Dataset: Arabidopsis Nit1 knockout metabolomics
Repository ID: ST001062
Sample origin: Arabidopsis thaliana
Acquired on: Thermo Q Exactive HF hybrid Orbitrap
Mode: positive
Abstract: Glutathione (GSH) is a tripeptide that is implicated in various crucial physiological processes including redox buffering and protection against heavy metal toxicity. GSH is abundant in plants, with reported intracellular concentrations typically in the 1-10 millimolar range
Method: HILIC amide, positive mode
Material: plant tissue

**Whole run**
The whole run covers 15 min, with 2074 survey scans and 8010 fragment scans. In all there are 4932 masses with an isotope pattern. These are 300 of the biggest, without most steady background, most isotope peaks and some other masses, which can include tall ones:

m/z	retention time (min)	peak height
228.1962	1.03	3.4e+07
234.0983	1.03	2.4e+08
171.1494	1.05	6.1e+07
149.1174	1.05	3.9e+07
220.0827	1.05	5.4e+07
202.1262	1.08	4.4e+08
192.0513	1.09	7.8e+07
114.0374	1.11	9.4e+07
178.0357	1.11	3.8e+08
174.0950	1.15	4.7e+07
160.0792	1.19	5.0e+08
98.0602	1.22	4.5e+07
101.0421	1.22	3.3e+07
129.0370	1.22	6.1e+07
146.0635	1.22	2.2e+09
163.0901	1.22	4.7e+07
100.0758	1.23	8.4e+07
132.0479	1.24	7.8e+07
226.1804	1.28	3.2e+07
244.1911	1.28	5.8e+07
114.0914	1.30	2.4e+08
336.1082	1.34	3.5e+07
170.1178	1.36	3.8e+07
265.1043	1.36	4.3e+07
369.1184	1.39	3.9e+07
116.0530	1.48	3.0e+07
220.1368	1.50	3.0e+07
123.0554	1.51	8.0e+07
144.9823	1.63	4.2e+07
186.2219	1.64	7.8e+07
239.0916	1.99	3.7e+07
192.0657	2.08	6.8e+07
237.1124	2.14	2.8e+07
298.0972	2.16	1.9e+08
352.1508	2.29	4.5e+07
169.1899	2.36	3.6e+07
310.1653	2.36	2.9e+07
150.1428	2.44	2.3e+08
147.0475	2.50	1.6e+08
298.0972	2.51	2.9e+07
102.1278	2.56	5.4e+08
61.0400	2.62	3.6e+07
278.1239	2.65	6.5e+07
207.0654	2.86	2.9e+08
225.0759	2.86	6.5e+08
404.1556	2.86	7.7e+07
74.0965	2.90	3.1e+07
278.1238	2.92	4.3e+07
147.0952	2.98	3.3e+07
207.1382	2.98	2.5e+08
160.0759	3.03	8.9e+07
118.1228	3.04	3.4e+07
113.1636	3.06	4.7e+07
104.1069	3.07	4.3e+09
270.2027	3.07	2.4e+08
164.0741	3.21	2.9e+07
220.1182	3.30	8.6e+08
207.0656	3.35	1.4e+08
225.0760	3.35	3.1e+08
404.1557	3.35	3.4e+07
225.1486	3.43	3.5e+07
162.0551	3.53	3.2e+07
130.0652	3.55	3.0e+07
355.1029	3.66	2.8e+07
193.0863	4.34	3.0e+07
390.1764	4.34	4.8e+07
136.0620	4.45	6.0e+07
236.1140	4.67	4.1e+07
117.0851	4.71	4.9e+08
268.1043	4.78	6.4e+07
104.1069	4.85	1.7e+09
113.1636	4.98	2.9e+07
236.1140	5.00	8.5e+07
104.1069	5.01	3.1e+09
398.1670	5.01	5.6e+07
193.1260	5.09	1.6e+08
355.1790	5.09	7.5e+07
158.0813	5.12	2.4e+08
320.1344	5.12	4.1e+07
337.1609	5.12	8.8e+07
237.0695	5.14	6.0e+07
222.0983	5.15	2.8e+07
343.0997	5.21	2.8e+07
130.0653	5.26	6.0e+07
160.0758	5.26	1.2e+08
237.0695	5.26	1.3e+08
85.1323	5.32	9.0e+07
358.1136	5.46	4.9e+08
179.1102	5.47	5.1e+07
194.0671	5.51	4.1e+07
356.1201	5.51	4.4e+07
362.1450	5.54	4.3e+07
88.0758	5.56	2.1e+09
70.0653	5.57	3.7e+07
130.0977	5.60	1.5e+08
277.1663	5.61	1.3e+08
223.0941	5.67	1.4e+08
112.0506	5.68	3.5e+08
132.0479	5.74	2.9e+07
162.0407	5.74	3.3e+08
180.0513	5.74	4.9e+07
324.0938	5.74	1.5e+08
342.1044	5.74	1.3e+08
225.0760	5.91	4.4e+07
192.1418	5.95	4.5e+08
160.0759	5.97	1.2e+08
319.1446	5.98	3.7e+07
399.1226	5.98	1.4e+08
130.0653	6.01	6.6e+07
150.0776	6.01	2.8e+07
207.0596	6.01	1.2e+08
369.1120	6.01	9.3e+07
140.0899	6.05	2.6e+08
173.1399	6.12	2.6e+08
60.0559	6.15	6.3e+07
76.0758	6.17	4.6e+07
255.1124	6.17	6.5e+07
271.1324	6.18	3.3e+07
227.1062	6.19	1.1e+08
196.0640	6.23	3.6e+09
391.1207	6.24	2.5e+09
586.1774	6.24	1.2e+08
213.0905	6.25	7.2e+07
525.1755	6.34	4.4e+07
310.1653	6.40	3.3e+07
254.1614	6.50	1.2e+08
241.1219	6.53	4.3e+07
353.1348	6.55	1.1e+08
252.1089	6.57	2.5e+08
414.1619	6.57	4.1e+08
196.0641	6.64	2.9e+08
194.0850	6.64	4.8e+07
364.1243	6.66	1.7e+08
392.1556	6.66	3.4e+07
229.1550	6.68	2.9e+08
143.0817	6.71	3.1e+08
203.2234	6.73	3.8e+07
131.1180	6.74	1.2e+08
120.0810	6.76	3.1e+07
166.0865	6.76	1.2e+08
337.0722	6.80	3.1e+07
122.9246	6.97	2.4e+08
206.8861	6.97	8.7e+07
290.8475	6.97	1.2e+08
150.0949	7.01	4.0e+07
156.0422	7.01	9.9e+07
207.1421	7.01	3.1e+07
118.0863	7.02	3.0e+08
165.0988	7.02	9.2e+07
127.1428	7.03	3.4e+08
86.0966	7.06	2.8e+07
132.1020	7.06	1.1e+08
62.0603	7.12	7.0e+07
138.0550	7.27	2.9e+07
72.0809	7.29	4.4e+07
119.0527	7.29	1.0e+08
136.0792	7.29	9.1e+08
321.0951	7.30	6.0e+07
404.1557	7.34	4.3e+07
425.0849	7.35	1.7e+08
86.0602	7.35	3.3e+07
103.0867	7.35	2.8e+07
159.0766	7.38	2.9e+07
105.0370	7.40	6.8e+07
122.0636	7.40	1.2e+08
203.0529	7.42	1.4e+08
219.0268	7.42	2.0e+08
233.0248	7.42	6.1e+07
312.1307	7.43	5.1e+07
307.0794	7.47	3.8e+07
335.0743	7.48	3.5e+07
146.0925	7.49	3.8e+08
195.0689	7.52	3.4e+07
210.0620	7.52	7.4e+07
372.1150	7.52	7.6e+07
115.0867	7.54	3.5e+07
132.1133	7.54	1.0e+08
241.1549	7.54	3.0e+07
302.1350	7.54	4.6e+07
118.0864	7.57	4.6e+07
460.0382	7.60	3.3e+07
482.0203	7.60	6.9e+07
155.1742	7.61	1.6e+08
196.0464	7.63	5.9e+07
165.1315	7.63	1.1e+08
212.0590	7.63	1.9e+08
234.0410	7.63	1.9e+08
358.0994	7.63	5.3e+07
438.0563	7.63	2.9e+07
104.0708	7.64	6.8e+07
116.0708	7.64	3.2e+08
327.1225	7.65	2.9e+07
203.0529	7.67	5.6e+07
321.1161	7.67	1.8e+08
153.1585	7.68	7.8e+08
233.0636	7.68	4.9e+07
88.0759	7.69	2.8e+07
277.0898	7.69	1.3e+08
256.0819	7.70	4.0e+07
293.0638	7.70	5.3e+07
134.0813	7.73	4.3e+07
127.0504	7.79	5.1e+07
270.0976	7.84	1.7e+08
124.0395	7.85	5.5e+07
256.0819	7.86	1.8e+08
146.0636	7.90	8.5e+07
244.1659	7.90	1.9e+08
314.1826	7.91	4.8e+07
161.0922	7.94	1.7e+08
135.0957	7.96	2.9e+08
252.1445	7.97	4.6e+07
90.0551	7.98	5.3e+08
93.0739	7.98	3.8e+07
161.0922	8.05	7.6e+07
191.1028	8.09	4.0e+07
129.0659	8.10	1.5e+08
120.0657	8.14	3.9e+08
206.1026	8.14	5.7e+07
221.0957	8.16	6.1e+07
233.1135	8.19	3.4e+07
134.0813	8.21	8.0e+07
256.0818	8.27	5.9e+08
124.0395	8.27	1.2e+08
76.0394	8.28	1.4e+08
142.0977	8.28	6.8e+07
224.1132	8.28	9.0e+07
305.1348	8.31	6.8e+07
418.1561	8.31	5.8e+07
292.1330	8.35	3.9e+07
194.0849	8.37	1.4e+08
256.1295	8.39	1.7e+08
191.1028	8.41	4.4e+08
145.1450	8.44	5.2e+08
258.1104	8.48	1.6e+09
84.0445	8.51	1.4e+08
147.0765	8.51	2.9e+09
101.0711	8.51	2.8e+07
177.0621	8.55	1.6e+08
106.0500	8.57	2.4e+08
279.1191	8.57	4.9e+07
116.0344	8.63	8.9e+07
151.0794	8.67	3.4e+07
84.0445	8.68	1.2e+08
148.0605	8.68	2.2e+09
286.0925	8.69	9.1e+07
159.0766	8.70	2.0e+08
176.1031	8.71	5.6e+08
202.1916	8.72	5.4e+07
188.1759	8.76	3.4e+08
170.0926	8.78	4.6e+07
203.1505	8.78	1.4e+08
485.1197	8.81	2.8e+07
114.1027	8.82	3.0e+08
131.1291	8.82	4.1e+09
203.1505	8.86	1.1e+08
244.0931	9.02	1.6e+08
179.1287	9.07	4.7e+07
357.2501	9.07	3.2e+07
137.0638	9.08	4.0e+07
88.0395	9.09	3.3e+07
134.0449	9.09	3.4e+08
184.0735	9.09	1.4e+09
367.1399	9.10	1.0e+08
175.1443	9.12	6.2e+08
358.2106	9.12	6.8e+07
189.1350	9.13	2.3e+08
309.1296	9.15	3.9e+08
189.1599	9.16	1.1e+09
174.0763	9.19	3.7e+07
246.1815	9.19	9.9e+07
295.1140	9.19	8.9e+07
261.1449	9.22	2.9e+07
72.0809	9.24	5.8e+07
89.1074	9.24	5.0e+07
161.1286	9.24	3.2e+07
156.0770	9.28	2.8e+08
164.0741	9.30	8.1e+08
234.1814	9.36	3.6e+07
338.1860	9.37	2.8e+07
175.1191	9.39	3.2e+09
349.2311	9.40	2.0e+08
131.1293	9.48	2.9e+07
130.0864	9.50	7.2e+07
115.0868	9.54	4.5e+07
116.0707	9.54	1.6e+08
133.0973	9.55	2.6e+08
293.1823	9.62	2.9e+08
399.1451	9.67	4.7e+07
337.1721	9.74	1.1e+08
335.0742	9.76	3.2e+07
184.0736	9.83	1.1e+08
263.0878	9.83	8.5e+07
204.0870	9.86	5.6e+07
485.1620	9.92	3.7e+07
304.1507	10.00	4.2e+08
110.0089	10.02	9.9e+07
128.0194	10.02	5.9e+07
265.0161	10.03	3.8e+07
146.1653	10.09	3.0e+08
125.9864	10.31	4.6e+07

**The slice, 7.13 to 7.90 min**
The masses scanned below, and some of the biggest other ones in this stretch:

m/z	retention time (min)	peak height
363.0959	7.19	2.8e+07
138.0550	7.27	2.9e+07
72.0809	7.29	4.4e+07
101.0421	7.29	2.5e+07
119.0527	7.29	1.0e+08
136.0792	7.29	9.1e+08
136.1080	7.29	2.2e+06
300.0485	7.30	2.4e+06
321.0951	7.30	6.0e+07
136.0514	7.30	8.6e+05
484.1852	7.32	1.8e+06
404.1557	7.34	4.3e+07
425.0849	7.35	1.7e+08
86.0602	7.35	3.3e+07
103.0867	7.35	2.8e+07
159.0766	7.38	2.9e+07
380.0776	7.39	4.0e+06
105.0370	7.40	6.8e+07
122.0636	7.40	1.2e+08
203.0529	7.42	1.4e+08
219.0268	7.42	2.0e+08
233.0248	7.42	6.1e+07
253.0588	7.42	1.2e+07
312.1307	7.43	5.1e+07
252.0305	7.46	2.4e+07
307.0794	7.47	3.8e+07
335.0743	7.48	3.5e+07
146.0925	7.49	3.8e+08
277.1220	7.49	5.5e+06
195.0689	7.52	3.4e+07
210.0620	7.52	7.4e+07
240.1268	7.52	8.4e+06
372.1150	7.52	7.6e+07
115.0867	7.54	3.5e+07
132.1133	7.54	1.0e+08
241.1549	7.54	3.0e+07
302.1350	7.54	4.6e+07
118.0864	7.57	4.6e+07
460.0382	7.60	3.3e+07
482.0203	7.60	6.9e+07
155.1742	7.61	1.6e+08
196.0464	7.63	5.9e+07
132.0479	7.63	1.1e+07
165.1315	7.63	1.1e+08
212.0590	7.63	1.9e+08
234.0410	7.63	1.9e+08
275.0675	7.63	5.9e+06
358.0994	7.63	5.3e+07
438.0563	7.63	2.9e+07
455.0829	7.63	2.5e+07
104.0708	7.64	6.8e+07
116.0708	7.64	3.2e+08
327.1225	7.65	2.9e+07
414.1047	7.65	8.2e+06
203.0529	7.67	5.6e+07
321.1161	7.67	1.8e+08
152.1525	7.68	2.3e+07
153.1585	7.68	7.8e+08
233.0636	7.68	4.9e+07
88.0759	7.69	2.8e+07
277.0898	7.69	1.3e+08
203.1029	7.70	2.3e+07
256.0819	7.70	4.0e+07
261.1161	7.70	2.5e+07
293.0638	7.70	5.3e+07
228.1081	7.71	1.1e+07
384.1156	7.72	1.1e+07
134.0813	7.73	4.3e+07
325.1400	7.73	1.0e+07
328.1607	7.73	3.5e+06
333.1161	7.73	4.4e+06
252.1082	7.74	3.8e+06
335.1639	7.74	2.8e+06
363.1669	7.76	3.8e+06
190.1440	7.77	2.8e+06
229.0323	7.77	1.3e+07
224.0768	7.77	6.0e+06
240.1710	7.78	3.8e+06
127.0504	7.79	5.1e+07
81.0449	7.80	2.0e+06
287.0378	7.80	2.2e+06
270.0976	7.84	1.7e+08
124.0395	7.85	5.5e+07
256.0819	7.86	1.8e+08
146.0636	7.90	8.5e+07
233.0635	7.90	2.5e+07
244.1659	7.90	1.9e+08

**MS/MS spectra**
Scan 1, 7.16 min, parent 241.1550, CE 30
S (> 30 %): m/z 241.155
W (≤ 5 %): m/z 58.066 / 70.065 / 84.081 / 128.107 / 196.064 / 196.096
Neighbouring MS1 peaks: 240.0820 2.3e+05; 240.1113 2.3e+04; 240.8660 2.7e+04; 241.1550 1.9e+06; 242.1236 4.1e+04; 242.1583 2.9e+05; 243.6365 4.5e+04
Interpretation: The ion is C12H21N2O3+. Confidence 1.00.
Peak formulas, by exact mass:
58.066 = C3H8N+
70.065 = C4H8N+
84.081 = C5H10N+
128.107 = C7H14NO+
196.096 = C10H14NO3+ loss of C2H7N
241.155 = precursor

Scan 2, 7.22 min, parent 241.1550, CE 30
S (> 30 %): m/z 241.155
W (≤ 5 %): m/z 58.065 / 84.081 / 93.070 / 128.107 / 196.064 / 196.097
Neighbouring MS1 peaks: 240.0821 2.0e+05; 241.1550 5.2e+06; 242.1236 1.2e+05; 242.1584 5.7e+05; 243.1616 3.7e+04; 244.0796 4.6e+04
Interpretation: The ion is C12H21N2O3+. Confidence 0.90.
Peak formulas, by exact mass:
58.065 = C3H8N+
84.081 = C5H10N+
93.070 = C7H9+
128.107 = C7H14NO+
196.097 = C10H14NO3+ loss of C2H7N
241.155 = precursor

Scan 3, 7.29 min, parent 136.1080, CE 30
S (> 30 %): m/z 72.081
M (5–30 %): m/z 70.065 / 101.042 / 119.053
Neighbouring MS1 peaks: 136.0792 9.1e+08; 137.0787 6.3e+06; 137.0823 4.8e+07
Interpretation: Small ions: 72.081 C4H10N+, 70.065 C4H8N+. Candidate ion formulas, none certain: C4H14N3O2+, score 0.14. The spectrum may be mixed.

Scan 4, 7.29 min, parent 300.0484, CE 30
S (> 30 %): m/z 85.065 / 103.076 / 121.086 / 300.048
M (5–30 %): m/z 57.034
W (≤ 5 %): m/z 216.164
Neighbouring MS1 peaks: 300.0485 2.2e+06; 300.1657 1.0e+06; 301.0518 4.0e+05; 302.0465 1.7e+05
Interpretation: Candidate ion formulas, none certain: C8H15NO9P+, score 0.88; C10H15KNO7+, score 0.12. Under C8H15NO9P+: assigned product ions: 121.086 C5H13O3+, 103.076 C5H11O2+, 85.065 C5H9O+, 57.034 C3H5O+.

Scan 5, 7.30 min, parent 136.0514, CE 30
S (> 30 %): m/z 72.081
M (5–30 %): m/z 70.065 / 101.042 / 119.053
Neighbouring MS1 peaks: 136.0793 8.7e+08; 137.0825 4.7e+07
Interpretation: Small ions: 72.081 C4H10N+, 70.065 C4H8N+. The spectrum may be mixed.

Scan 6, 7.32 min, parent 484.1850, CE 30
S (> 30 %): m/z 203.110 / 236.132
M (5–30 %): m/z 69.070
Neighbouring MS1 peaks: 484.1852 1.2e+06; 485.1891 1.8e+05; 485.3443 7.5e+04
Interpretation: Candidate ion formulas, none certain: C19H34NO11S+, score 0.83. Under C19H34NO11S+: peaks explained: 236.132 C10H22NO3S+, 203.110 C10H19O2S+, 69.070 C5H9+.

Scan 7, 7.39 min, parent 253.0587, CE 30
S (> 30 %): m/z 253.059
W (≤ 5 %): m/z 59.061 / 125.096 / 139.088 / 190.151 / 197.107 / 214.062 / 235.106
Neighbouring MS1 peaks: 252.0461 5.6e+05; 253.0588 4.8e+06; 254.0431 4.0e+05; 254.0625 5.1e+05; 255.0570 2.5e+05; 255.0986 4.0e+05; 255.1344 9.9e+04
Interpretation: Small ions: 59.061 C2H7N2+.

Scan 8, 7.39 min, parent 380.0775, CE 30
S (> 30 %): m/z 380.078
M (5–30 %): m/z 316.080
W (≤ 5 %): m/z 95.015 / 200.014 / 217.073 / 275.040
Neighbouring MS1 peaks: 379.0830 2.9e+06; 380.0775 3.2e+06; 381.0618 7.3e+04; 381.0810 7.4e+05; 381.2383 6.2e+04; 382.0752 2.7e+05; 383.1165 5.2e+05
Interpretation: Candidate ion formulas, none certain: C15H19NNaO7S+, score 0.13.

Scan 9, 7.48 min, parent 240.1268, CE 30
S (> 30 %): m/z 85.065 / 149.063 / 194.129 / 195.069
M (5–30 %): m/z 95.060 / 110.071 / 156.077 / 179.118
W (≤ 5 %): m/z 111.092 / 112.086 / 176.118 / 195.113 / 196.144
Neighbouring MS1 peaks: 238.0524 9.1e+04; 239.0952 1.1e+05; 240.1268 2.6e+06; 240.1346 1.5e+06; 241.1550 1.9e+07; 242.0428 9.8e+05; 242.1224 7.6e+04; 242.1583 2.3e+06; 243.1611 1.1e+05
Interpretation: Mass differences fit C2H7N to 195.069, C3H9NO2 to 149.063. Small ions: 110.071 C5H8N3+, 95.060 C5H7N2+.

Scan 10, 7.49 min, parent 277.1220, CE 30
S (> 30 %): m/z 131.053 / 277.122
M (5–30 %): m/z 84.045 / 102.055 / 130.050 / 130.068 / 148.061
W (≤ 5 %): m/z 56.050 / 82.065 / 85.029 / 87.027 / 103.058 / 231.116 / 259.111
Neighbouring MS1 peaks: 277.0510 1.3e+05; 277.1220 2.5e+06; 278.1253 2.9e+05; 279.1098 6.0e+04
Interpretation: C11H21N2O4S+; most likely C11H20N2O4S as [M+H]+. No structure assigned. Confidence 0.79. Class: Carboxylic acids and derivatives.
Peak formulas, by exact mass:
82.065 = C5H8N+
84.045 = C4H6NO+
85.029 = C4H5O2+
87.027 = C4H7S+
102.055 = C4H8NO2+
130.050 = C5H8NO3+
130.068 = C6H12NS+
131.053 = C6H11OS+
148.061 = C5H10NO4+
231.116 = C10H19N2O2S+ loss of CH2O2
259.111 = C11H19N2O3S+ loss of H2O
277.122 = precursor

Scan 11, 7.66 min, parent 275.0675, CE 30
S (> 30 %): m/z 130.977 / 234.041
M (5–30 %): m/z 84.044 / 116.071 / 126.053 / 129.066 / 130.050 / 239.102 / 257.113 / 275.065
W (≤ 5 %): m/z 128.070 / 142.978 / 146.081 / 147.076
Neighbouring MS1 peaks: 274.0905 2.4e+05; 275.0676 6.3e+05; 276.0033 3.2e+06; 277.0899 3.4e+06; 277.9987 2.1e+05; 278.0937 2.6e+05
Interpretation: Small ions: 129.066 C5H9N2O2+, 84.044 C4H6NO+.

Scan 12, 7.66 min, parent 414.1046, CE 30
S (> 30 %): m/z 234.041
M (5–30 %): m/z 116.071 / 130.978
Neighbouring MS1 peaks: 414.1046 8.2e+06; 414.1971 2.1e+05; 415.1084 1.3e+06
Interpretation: Mass differences fit C6H12O6 to 234.041. Small ions: 116.071 C5H10NO2+.

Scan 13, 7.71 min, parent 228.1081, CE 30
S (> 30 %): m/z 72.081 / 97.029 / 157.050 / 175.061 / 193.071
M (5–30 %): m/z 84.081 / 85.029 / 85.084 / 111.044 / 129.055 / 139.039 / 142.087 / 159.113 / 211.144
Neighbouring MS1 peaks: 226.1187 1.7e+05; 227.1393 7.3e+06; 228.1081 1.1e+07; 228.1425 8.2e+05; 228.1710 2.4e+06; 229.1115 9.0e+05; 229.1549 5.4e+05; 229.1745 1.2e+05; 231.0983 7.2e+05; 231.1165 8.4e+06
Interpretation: The ion is C7H18NO7+. Confidence 1.00.
Peak formulas, by exact mass:
85.029 = C4H5O2+
97.029 = C5H5O2+
111.044 = C6H7O2+
129.055 = C6H9O3+
139.039 = C7H7O3+
157.050 = C7H9O4+
175.061 = C7H11O5+ loss of 2 H2O + NH3
193.071 = C7H13O6+ loss of H2O + NH3

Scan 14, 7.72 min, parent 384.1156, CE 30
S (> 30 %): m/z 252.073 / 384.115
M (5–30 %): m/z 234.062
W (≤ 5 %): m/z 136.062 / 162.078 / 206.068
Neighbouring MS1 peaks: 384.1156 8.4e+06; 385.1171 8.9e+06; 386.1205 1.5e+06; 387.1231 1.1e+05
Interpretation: Putatively S-N6-succinyladenosine (C14H17N5O8, [M+H]+): O=C(O)CC(Nc1ncnc2c1ncn2C1OC(CO)C(O)C1O)C(=O)O. Compound class: Nucleosides, nucleotides, and analogues / Purine nucleosides.
Peak formulas, by exact mass:
136.062 = C5H6N5+ protonated adenine
162.078 = C7H8N5+
206.068 = C8H8N5O2+
234.062 = C9H8N5O3+
252.073 = C9H10N5O4+ from *n1cnc2c(NC(CC(=O)O)C(=O)O)ncnc21
384.115 = precursor

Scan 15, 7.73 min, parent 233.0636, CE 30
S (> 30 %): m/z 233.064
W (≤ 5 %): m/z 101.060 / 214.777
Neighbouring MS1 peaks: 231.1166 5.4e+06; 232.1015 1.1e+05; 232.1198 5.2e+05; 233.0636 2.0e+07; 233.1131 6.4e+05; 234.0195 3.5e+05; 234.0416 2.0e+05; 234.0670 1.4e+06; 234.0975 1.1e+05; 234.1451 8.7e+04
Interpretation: C7H14NaO7+; most likely C7H14O7 as [M+Na]+. No structure assigned. This ion alone may not settle the call. Confidence 0.91.
Peak formulas, by exact mass:
101.060 = C5H9O2+
233.064 = precursor

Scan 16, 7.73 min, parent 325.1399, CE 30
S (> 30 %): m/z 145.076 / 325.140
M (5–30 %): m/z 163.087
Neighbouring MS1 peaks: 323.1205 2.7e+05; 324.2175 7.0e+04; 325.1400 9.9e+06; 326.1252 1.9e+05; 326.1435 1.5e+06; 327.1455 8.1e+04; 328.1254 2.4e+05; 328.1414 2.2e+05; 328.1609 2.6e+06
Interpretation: C15H21N2O6+; most likely C15H20N2O6 as [M+H]+. No structure assigned. Confidence 0.98.
Peak formulas, by exact mass:
145.076 = C9H9N2+
163.087 = C9H11N2O+
325.140 = precursor

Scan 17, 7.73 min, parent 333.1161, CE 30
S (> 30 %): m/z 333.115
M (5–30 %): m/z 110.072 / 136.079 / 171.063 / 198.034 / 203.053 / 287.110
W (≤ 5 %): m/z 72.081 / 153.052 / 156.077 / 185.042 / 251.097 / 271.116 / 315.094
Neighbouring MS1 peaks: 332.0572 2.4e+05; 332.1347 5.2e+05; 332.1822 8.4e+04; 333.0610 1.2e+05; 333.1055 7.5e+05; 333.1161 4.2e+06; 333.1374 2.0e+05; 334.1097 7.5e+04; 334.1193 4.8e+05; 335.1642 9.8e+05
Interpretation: C12H22NaO9+; most likely C12H22O9 as [M+Na]+. No structure assigned. Confidence 0.98.
Peak formulas, by exact mass:
153.052 = C6H10NaO3+
171.063 = C6H12NaO4+
185.042 = C6H10NaO5+
203.053 = C6H12NaO6+
271.116 = C11H20NaO6+ loss of CH2O3
287.110 = C11H20NaO7+ loss of CH2O2
333.115 = precursor

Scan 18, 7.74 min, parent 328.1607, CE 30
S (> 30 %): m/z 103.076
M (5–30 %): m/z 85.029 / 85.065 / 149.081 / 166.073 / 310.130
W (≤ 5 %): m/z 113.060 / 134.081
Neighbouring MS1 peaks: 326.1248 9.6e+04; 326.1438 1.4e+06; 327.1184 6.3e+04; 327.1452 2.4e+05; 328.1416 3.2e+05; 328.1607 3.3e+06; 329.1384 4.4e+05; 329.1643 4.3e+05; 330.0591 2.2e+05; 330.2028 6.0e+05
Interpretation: Elutes with scan 17, and together they fit one molecule, C12H22O9, as [M+Na]+ there and [M+NH4]+ here. That would make the ion C12H26NO9+.
Peak formulas, by exact mass:
85.029 = C4H5O2+
85.065 = C5H9O+
103.076 = C5H11O2+
149.081 = C6H13O4+

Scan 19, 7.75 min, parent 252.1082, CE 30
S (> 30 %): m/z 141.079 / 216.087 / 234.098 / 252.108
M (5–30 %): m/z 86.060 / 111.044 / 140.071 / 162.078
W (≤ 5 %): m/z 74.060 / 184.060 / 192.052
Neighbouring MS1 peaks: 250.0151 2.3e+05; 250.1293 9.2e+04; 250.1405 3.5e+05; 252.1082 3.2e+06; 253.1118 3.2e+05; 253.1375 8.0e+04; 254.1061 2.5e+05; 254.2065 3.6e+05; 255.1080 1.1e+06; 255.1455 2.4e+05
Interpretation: C9H18NO7+; most likely C9H17NO7 as [M+H]+. No structure assigned. Confidence 0.95.
Peak formulas, by exact mass:
86.060 = C4H8NO+
111.044 = C6H7O2+
140.071 = C7H10NO2+
216.087 = C9H14NO5+ loss of 2 H2O
234.098 = C9H16NO6+ loss of H2O
252.108 = precursor

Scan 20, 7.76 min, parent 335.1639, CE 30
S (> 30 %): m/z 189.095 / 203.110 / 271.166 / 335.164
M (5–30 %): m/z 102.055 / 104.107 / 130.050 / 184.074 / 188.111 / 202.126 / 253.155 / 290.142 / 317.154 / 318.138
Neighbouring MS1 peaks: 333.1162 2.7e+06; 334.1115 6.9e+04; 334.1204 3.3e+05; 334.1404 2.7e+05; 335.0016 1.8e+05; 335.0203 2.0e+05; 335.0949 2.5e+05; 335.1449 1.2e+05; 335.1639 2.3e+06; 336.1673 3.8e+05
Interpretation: Ion formula probably C14H27N2O5S+. Confidence 0.83.
Peak formulas, by exact mass:
102.055 = C4H8NO2+
104.107 = C5H14NO+
130.050 = C5H8NO3+
188.111 = C9H18NOS+
189.095 = C9H17O2S+
202.126 = C10H20NOS+
203.110 = C10H19O2S+
253.155 = C13H21N2O3+
271.166 = C13H23N2O4+ loss of CH4OS
290.142 = C13H24NO4S+ loss of CH3NO
317.154 = C14H25N2O4S+ loss of H2O
318.138 = C14H24NO5S+ loss of NH3
335.164 = precursor

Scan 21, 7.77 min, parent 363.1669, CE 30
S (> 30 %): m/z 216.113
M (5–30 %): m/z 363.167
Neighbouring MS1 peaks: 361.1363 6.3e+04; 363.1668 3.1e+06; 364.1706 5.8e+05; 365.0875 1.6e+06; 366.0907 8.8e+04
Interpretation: C17H23N4O5+; most likely C17H22N4O5 as [M+H]+. No structure assigned. Confidence 0.81. Class: Carboxylic acids and derivatives.
Peak formulas, by exact mass:
216.113 = C12H14N3O+
363.167 = precursor

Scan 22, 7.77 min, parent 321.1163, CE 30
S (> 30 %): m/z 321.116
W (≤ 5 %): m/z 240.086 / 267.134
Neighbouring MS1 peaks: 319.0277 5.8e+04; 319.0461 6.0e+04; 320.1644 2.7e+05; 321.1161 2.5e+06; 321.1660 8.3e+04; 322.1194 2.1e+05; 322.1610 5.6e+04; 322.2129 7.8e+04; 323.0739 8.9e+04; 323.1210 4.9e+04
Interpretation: Ion formula probably C11H22NaO9+. This ion alone may not settle the call.

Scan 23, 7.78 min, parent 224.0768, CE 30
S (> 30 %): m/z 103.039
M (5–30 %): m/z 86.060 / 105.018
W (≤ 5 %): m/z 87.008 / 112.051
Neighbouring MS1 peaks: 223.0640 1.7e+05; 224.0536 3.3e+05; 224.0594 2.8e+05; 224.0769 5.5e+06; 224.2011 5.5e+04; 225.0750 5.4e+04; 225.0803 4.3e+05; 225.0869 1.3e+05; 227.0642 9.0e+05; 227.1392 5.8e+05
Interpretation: The ion is C7H14NO7+. Confidence 0.99.
Peak formulas, by exact mass:
103.039 = C4H7O3+
105.018 = C3H5O4+

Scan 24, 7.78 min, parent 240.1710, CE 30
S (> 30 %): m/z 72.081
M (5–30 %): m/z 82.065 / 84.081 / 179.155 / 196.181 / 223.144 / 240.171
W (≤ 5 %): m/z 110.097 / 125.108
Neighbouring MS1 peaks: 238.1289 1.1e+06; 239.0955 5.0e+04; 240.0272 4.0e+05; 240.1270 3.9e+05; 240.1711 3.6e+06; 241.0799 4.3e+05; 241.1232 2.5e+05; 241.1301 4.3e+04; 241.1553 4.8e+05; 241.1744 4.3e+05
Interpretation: C12H22N3O2+; most likely C12H21N3O2 as [M+H]+. No structure assigned. Confidence 0.99. Class: Pyrroles.
Chance of each structure for C12H21N3O2 [M+H]+:
NCCCCNCCCn1cccc1C(=O)O (in silico): 0.14
other: 0.86
Peak formulas, by exact mass:
72.081 = C4H10N+
82.065 = C5H8N+
84.081 = C5H10N+
110.097 = C7H12N+
179.155 = C11H19N2+ loss of CH3NO2
196.181 = C11H22N3+ loss of CO2
223.144 = C12H19N2O2+ loss of NH3
240.171 = precursor

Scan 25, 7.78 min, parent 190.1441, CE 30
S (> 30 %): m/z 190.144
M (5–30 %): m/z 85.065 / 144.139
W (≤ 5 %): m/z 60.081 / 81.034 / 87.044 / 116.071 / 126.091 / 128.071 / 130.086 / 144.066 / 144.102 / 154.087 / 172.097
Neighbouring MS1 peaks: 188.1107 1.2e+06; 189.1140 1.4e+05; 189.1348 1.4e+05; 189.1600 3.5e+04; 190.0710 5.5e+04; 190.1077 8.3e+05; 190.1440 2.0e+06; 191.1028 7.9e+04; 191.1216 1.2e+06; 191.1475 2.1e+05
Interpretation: The ion is C9H20NO3+. Confidence 0.99.
Peak formulas, by exact mass:
60.081 = C3H10N+
81.034 = C5H5O+
85.065 = C5H9O+
87.044 = C4H7O2+
116.071 = C5H10NO2+ loss of C4H10O
126.091 = C7H12NO+
128.071 = C6H10NO2+
130.086 = C6H12NO2+ loss of C3H8O
144.102 = C7H14NO2+ loss of C2H6O
144.139 = C8H18NO+ loss of CH2O2
190.144 = precursor

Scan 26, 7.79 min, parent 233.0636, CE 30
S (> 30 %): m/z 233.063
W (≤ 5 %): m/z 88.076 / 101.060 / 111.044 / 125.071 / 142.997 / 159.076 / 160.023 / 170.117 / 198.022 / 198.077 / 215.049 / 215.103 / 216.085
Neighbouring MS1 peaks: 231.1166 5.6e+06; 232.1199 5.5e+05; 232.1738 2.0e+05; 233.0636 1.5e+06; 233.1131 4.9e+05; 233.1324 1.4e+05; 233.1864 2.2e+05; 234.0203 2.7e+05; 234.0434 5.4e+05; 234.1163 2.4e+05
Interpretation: The ion is C7H14NaO7+. This scan alone may not settle the call.

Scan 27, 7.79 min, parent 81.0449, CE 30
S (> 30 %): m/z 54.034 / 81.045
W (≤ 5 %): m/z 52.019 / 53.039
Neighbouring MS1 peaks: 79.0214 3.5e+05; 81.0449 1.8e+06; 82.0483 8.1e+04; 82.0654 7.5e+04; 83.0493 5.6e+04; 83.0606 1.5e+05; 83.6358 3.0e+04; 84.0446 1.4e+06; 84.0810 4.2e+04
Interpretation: The ion is C4H5N2+. Possibly formed in the source. Confidence 1.00.
Peak formulas, by exact mass:
52.019 = C3H2N+ loss of CH3N
54.034 = C3H4N+ loss of HCN
81.045 = precursor

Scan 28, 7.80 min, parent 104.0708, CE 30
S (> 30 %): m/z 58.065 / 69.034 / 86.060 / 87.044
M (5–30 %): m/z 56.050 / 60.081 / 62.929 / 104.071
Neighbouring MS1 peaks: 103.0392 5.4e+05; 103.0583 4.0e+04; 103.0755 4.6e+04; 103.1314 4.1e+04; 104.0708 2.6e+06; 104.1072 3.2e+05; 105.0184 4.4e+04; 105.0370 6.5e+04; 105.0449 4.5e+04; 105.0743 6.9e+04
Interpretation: The ion is C4H10NO2+. This scan alone may not settle the call. Confidence 0.98.
Peak formulas, by exact mass:
56.050 = C3H6N+ loss of CH4O2
58.065 = C3H8N+ loss of CH2O2
60.081 = C3H10N+ loss of CO2
69.034 = C4H5O+ loss of H2O + NH3
86.060 = C4H8NO+ loss of H2O
87.044 = C4H7O2+ loss of NH3
104.071 = precursor

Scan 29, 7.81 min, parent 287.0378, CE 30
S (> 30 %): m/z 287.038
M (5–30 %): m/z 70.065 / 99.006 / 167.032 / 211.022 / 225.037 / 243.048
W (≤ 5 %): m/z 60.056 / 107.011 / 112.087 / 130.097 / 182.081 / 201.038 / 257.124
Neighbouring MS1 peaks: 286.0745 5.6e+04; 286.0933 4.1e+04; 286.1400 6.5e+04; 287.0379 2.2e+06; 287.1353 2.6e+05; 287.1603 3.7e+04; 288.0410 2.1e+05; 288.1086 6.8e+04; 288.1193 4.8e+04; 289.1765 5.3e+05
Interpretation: Mass differences fit CO2 to 243.048, C3H2O3 to 201.038. Small ions: 70.065 C4H8N+.

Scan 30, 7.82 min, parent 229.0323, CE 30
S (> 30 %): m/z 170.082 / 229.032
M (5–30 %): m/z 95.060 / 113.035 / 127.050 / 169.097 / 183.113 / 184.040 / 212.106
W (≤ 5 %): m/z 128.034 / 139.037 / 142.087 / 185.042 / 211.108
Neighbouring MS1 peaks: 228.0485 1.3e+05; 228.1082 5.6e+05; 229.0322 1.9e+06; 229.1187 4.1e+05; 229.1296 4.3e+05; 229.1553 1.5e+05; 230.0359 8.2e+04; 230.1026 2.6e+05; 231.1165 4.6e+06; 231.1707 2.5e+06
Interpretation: C7H10NaO7+; most likely C7H10O7 as [M+Na]+. No structure assigned.

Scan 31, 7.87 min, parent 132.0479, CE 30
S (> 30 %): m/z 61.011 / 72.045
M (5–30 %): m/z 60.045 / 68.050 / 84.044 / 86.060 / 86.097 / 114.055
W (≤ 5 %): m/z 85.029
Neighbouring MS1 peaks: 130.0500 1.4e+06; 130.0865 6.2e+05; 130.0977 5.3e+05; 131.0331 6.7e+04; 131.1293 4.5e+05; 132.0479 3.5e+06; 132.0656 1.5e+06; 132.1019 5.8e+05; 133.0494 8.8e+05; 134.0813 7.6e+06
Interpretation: Small ions: 86.060 C4H8NO+, 84.044 C4H6NO+, 72.045 C3H6NO+, 68.050 C4H6N+, 60.045 C2H6NO+.

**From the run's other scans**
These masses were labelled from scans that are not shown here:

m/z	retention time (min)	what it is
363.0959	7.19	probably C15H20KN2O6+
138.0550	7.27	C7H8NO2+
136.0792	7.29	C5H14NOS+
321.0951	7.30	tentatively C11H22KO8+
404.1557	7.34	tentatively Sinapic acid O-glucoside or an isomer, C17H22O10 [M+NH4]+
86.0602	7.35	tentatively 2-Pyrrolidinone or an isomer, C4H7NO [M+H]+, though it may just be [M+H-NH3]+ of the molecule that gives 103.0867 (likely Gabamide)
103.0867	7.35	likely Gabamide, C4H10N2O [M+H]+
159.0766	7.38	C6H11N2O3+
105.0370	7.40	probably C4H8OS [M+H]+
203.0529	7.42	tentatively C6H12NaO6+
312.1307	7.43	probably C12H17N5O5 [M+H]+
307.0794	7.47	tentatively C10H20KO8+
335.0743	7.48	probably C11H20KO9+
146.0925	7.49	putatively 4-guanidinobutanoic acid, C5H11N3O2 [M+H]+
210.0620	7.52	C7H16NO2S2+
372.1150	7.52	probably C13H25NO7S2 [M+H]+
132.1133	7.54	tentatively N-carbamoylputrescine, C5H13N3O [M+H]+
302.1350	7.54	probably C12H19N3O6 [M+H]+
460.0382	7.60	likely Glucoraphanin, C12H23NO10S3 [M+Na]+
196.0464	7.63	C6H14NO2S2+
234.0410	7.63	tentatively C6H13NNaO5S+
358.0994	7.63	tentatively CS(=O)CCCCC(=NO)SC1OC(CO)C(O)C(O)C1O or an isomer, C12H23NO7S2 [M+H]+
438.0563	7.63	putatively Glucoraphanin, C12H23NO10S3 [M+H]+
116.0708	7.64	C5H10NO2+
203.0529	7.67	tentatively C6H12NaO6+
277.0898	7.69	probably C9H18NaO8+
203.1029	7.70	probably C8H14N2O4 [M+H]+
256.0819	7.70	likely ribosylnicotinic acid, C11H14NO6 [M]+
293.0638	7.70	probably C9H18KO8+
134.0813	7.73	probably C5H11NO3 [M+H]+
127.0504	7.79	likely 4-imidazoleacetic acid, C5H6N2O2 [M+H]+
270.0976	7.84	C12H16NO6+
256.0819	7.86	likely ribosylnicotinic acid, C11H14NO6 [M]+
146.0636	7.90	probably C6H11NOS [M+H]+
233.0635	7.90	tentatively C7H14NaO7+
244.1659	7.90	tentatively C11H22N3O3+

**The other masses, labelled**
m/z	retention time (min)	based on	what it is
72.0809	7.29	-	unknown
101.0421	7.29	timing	probably [M+H-H2O]+ of the molecule that gives 136.0792 (C5H10OS)
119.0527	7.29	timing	probably [M+H]+ of the molecule that gives 136.0792 (C5H10OS)
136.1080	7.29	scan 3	unknown
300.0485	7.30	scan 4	unknown
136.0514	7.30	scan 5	unknown
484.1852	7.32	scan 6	unknown
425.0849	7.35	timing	probably [M+K]+ of the molecule that gives 404.1557 (tentatively Sinapic acid O-glucoside or an isomer)
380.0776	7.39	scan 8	unknown
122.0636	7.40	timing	probably [M+NH4]+ of the molecule that gives 105.0370 (C4H8OS)
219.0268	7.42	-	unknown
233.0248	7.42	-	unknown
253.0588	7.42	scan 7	unknown
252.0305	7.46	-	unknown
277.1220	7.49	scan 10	probably C11H20N2O4S [M+H]+
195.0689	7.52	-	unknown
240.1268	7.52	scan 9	unknown
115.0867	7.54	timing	probably [M+H-NH3]+ of the molecule that gives 132.1133 (tentatively N-carbamoylputrescine)
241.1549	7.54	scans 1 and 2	C12H21N2O3+
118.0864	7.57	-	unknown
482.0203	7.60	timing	probably [M+2Na-H]+ of the molecule that gives 460.0382 (likely Glucoraphanin)
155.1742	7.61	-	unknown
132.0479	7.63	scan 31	unknown
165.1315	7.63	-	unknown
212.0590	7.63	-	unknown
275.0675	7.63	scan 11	unknown
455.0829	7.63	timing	probably [M+NH4]+ of the molecule that gives 438.0563 (putatively Glucoraphanin)
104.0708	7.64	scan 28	probably C4H10NO2+
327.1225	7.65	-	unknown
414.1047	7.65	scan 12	unknown
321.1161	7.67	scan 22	tentatively C11H22NaO9+
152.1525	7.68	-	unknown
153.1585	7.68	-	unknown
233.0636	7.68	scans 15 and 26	probably C7H14O7 [M+Na]+
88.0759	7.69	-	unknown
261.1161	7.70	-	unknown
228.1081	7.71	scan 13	C7H18NO7+
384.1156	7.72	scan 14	putatively S-N6-succinyladenosine, C14H17N5O8 [M+H]+
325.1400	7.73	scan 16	probably C15H20N2O6 [M+H]+
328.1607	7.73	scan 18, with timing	probably [M+NH4]+ of the molecule that gives 333.1161 (C12H22O9)
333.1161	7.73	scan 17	probably C12H22O9 [M+Na]+
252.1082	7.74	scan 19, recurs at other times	probably C9H17NO7 [M+H]+ (perhaps background, or a peak's tail)
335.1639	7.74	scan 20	tentatively C14H27N2O5S+
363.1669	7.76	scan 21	probably C17H22N4O5 [M+H]+
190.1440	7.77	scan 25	C9H20NO3+
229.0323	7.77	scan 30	probably C7H10O7 [M+Na]+
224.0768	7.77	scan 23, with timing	probably [M+NH4]+ of the molecule that gives 229.0323 (C7H10O7)
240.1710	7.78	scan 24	probably C12H21N3O2 [M+H]+
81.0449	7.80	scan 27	C4H5N2+
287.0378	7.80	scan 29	unknown
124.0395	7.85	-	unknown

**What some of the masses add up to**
- At 7.29 min, 3 masses probably come from one molecule, C5H10OS: 136.0792 [M+NH4]+, 119.0527 [M+H]+ and 101.0421 [M+H-H2O]+.
- At 7.34 min, 2 masses probably come from one molecule, tentatively Sinapic acid O-glucoside or an isomer (C17H22O10): 404.1557 [M+NH4]+ and 425.0849 [M+K]+.
- At 7.40 min, 2 masses probably come from one molecule, C4H8OS: 105.0370 [M+H]+ and 122.0636 [M+NH4]+.
- At 7.54 min, 2 masses probably come from one molecule, tentatively N-carbamoylputrescine (C5H13N3O): 132.1133 [M+H]+ and 115.0867 [M+H-NH3]+.
- At 7.60 min, 2 masses probably come from one molecule, likely Glucoraphanin (C12H23NO10S3): 460.0382 [M+Na]+ and 482.0203 [M+2Na-H]+.
- At 7.63 min, 2 masses probably come from one molecule, putatively Glucoraphanin (C12H23NO10S3): 438.0563 [M+H]+ and 455.0829 [M+NH4]+.
- At 7.73 min, 2 masses probably come from one molecule, C12H22O9: 333.1161 [M+Na]+ and 328.1607 [M+NH4]+.
- At 7.77 min, 2 masses probably come from one molecule, C7H10O7: 229.0323 [M+Na]+ and 224.0768 [M+NH4]+.